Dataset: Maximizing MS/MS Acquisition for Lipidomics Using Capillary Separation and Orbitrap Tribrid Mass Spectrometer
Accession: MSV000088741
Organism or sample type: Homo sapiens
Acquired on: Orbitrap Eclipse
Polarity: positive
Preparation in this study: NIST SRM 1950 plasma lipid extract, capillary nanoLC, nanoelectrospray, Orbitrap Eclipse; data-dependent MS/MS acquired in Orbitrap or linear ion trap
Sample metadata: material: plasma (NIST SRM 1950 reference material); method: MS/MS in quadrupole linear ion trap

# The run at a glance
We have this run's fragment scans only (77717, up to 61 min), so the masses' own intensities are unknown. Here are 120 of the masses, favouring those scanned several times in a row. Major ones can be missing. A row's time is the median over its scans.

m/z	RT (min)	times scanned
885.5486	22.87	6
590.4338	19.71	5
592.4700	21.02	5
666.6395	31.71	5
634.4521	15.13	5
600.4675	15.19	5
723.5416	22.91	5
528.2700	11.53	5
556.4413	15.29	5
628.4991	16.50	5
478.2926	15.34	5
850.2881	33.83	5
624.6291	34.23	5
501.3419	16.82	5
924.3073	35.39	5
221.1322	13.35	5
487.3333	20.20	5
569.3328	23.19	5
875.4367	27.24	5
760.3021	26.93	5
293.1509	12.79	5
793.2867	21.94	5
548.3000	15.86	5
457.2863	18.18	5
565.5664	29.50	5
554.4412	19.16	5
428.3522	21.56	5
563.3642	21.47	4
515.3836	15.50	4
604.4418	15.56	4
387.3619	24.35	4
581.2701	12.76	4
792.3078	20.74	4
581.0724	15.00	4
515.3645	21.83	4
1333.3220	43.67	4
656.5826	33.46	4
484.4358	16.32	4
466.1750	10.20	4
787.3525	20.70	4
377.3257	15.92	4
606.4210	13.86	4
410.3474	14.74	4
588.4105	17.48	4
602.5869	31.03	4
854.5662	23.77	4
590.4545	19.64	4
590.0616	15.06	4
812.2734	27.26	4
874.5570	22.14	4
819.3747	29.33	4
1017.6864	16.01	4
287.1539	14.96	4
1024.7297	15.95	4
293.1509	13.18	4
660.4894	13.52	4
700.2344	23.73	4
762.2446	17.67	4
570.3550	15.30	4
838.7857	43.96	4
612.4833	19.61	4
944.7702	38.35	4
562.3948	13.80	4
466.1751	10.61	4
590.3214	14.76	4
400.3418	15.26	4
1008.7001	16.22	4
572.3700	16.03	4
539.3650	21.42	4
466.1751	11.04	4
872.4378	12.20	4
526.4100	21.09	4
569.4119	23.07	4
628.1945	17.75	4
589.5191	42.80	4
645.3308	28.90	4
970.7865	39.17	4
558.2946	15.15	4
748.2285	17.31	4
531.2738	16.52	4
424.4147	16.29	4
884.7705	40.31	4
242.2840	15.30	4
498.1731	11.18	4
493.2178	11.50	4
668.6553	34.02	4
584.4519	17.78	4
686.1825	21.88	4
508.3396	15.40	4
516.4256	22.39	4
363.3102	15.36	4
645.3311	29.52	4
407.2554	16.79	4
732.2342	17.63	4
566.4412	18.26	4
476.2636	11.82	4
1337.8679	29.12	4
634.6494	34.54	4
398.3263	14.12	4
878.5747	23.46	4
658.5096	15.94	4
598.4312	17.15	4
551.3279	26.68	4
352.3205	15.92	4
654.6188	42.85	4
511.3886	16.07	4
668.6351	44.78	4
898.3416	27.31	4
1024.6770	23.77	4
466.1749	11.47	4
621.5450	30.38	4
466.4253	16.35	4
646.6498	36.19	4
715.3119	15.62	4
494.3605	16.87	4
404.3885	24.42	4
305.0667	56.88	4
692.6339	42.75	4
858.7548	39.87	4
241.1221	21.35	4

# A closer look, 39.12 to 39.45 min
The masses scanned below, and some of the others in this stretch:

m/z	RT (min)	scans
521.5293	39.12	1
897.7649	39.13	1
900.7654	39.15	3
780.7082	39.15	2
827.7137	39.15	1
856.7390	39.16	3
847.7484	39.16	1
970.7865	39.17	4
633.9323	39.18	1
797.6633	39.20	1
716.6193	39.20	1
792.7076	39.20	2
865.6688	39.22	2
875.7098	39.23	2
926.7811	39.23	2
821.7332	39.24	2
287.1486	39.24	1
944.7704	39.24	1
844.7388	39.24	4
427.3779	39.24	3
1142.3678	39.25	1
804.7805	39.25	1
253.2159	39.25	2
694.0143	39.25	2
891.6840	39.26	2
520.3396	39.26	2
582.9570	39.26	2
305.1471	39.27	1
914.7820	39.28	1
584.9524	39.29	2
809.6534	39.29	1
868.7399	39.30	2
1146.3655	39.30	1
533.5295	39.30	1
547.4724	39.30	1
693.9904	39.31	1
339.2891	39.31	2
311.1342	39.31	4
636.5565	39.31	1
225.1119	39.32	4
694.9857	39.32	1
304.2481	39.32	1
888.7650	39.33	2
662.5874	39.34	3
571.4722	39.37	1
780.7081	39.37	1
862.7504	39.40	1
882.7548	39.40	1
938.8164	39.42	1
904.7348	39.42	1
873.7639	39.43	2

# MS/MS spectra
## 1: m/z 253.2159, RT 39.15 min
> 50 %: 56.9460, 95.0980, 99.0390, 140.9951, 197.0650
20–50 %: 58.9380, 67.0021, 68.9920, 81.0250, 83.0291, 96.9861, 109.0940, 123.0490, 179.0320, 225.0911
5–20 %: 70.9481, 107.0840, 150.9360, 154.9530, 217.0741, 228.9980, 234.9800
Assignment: Unknown.

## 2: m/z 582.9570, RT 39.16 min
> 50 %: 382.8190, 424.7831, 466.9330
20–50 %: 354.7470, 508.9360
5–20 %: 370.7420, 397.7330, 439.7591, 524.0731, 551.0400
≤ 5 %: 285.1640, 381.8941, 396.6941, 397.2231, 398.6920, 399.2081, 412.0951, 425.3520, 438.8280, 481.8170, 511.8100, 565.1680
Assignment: Likely inorganic or metal-containing ion.

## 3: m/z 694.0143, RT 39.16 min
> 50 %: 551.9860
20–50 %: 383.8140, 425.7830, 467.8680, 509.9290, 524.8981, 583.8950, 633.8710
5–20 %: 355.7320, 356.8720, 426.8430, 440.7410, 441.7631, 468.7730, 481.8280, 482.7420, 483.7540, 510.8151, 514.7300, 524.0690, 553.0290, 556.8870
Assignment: Likely inorganic or metal-containing ion.

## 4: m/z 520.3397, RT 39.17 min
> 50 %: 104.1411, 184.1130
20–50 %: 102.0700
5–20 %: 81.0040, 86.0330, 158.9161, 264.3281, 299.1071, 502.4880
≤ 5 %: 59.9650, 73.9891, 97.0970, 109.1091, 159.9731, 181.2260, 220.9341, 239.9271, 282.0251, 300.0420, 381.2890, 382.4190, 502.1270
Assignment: Best ion formula, uncertain: C26H51NO7P+. A better scan would help confirm this.

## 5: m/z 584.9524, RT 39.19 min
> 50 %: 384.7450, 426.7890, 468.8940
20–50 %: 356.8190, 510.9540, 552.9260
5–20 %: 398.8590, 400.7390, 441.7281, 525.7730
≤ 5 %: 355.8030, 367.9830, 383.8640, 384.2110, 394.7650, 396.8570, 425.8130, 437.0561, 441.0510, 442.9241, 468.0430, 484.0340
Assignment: Likely inorganic or metal-containing ion.

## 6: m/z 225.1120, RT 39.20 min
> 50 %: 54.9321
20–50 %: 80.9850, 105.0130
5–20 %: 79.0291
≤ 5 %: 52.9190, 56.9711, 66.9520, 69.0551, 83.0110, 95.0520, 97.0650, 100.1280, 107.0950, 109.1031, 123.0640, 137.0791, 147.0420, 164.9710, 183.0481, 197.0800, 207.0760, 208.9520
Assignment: The ion is C12H17O4+. A better scan would help confirm this. Much of the strong signal is not assigned to this ion.

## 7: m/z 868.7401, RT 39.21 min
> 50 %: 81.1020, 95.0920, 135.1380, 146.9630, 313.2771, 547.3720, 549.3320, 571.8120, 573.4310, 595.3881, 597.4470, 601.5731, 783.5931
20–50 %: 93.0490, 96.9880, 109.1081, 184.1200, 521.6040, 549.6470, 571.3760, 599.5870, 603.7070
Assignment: Best ion formula, uncertain: C55H98NO6+. Much of the strong signal is not assigned to this ion.

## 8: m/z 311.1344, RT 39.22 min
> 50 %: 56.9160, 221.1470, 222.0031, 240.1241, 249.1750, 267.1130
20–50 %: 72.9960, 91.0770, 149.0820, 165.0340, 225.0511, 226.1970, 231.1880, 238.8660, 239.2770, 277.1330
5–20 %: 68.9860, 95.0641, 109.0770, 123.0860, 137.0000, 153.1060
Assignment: Likely siloxane background ion. A better scan would help confirm this.

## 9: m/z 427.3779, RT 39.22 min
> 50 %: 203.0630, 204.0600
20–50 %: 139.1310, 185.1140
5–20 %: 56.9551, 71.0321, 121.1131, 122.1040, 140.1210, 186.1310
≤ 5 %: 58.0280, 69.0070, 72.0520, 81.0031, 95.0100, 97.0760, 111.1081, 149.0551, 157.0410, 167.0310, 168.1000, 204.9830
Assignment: The ion is C26H51O4+. A better scan would help confirm this. Much of the strong signal is not assigned to this ion.

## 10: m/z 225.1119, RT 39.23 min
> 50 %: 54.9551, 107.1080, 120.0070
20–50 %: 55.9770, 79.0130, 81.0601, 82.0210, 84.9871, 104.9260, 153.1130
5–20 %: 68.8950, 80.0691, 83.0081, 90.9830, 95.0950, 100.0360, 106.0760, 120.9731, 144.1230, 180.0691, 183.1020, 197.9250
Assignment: The ion is C12H17O4+. A better scan would help confirm this. Much of the strong signal is not assigned to this ion.

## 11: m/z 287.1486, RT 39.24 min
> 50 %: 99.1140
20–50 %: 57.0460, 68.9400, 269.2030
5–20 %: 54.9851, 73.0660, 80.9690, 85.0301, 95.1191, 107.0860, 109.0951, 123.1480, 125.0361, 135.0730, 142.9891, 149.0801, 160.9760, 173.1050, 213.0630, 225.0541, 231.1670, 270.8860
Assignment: Neutral losses: C6H12O6 to 107.0860.

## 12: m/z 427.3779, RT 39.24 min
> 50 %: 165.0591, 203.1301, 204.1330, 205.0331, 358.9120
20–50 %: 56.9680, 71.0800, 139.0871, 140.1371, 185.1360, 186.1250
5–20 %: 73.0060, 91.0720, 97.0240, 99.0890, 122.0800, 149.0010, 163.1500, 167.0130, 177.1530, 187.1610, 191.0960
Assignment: Best ion formula, uncertain: C26H51O4+. Much of the strong signal is not assigned to this ion.

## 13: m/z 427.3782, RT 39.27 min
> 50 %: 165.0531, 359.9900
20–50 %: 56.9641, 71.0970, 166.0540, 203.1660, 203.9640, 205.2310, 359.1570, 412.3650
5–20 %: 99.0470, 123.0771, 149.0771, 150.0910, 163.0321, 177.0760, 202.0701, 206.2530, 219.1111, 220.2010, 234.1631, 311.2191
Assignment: The ion is C26H51O4+. A better scan would help confirm this. Much of the strong signal is not assigned to this ion.

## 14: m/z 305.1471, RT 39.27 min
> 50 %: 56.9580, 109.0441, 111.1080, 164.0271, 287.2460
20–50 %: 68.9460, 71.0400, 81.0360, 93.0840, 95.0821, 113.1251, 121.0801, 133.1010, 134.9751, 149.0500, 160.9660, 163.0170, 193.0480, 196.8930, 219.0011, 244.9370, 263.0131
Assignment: Best ion formula, uncertain: C14H22N2NaO4+. Another ion of the same compound would help confirm this. Much of the strong signal is not assigned to this ion.

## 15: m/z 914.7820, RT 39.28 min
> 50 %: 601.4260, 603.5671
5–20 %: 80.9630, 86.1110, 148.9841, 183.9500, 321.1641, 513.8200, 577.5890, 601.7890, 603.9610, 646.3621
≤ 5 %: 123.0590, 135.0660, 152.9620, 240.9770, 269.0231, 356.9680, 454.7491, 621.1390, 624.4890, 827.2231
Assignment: Best ion formula, uncertain: C57H104NO7+. Another ion of the same compound would help confirm this.
Assigned peaks:
321.1641 C25H21+
577.5890 C39H77O2+
603.5671 C40H75O3+

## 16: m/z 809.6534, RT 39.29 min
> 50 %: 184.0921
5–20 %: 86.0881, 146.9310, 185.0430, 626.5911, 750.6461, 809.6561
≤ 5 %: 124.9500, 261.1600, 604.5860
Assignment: Best ion formula, uncertain: C47H90N2O6P+. A better scan would help confirm this. Much of the strong signal is not assigned to this ion.

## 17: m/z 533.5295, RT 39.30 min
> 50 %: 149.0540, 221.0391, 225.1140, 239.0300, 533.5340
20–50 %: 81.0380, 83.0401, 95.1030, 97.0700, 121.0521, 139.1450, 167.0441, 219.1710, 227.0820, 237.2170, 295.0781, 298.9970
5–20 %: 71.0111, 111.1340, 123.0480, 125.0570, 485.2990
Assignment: Unassigned.

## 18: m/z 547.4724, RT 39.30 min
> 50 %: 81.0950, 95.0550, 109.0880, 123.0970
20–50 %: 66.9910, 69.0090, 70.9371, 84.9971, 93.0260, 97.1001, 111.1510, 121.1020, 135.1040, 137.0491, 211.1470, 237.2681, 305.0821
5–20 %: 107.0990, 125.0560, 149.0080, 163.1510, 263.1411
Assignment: Best ion formula, uncertain: C35H63O4+.

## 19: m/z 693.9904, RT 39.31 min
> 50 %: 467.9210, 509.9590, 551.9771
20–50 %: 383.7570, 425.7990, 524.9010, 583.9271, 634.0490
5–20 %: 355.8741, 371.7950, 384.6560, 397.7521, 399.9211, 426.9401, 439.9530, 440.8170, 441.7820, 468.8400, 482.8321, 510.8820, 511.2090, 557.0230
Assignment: Likely inorganic or metal-containing ion.

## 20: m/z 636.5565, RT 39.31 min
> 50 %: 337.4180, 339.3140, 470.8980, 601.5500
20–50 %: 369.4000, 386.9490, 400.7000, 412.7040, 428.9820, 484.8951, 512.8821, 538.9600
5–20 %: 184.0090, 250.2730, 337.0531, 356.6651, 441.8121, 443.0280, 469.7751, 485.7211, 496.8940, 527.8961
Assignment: Best ion formula, uncertain: C39H74NO5+. A better scan would help confirm this. Much of the strong signal is not assigned to this ion.

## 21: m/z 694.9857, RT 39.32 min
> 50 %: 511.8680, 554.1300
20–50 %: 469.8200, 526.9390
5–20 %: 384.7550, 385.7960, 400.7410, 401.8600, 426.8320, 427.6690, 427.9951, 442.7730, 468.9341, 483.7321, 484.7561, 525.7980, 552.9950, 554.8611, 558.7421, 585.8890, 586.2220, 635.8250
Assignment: Likely inorganic or metal-containing ion.

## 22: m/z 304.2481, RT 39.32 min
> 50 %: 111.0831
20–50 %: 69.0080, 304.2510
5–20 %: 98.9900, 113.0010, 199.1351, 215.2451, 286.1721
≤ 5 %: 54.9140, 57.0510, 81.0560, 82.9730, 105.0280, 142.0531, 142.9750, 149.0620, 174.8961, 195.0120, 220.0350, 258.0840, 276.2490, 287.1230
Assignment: Best ion formula, uncertain: C16H34NO4+. A better scan would help confirm this. Much of the strong signal is not assigned to this ion.

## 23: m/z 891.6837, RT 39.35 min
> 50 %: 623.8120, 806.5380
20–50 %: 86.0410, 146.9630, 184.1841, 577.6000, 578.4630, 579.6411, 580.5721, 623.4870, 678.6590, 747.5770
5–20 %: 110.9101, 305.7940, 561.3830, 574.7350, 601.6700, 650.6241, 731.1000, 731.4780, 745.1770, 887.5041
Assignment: Best ion formula, uncertain: C55H96KO6+. Another ion of the same compound would help confirm this. Much of the strong signal is not assigned to this ion.

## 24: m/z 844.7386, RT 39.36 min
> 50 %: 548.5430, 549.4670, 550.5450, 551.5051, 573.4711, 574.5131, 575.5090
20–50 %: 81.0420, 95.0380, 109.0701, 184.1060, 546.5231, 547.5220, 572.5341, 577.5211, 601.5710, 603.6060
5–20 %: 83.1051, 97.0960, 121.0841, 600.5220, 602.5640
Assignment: Best ion formula, uncertain: C53H98NO6+.

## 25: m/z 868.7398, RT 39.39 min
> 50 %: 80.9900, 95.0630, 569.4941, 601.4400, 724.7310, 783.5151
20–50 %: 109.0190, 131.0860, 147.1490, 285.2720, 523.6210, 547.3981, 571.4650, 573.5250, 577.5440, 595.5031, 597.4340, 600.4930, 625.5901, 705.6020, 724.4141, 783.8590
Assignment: Best ion formula, uncertain: C55H98NO6+. Much of the strong signal is not assigned to this ion.

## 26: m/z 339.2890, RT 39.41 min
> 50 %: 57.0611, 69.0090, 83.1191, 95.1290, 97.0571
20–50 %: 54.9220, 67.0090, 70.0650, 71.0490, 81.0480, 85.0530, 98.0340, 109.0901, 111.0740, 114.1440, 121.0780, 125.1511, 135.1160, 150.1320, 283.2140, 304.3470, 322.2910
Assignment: Unassigned.

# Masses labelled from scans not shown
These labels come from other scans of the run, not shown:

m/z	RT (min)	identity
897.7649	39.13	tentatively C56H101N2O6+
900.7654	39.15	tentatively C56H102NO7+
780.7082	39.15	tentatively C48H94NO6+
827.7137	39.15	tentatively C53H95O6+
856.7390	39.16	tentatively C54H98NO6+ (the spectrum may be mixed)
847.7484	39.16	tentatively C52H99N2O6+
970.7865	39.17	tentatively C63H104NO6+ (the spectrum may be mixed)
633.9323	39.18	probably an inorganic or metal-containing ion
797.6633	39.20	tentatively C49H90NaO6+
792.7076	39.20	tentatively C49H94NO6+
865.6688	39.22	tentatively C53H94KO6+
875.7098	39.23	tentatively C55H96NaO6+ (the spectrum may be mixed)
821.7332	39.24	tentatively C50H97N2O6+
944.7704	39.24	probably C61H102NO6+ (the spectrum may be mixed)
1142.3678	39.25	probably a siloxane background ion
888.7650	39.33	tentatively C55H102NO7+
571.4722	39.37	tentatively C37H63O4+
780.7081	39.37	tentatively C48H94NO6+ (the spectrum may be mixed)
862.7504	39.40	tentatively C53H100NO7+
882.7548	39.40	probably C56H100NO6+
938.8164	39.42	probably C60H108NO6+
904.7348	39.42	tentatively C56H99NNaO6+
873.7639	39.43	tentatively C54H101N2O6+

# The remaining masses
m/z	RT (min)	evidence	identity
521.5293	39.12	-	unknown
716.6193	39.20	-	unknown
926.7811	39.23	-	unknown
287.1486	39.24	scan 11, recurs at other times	unknown (perhaps background, or a peak's tail)
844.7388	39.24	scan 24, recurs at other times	tentatively C53H98NO6+ (perhaps background, or a peak's tail)
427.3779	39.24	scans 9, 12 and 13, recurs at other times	probably C26H51O4+ (the spectrum may be mixed) (perhaps background, or a peak's tail)
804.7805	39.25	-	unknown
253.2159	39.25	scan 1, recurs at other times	unknown (perhaps background, or a peak's tail)
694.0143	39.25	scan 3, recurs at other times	probably an inorganic or metal-containing ion (perhaps background, or a peak's tail)
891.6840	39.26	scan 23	tentatively C55H96KO6+ (the spectrum may be mixed)
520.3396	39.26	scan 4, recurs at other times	tentatively C26H51NO7P+ (perhaps background, or a peak's tail)
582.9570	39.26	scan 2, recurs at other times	probably an inorganic or metal-containing ion (perhaps background, or a peak's tail)
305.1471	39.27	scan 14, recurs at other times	tentatively C14H22N2NaO4+ (the spectrum may be mixed) (perhaps background, or a peak's tail)
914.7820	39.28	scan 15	tentatively C57H104NO7+
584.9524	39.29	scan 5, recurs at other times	probably an inorganic or metal-containing ion (perhaps background, or a peak's tail)
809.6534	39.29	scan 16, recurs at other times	tentatively C47H90N2O6P+ (the spectrum may be mixed) (perhaps background, or a peak's tail)
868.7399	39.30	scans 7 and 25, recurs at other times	tentatively C55H98NO6+ (the spectrum may be mixed) (perhaps background, or a peak's tail)
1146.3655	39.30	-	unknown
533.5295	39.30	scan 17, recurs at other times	unknown (perhaps background, or a peak's tail)
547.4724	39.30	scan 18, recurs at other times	tentatively C35H63O4+ (perhaps background, or a peak's tail)
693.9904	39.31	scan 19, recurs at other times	probably an inorganic or metal-containing ion (perhaps background, or a peak's tail)
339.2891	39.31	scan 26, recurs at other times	unknown (perhaps background, or a peak's tail)
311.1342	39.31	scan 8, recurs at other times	probably a siloxane background ion (perhaps background, or a peak's tail)
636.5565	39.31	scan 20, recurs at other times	tentatively C39H74NO5+ (the spectrum may be mixed) (perhaps background, or a peak's tail)
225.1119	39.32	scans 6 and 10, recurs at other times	probably C12H17O4+ (the spectrum may be mixed) (perhaps background, or a peak's tail)
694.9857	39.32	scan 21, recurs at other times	probably an inorganic or metal-containing ion (perhaps background, or a peak's tail)
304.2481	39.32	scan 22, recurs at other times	tentatively C16H34NO4+ (the spectrum may be mixed) (perhaps background, or a peak's tail)
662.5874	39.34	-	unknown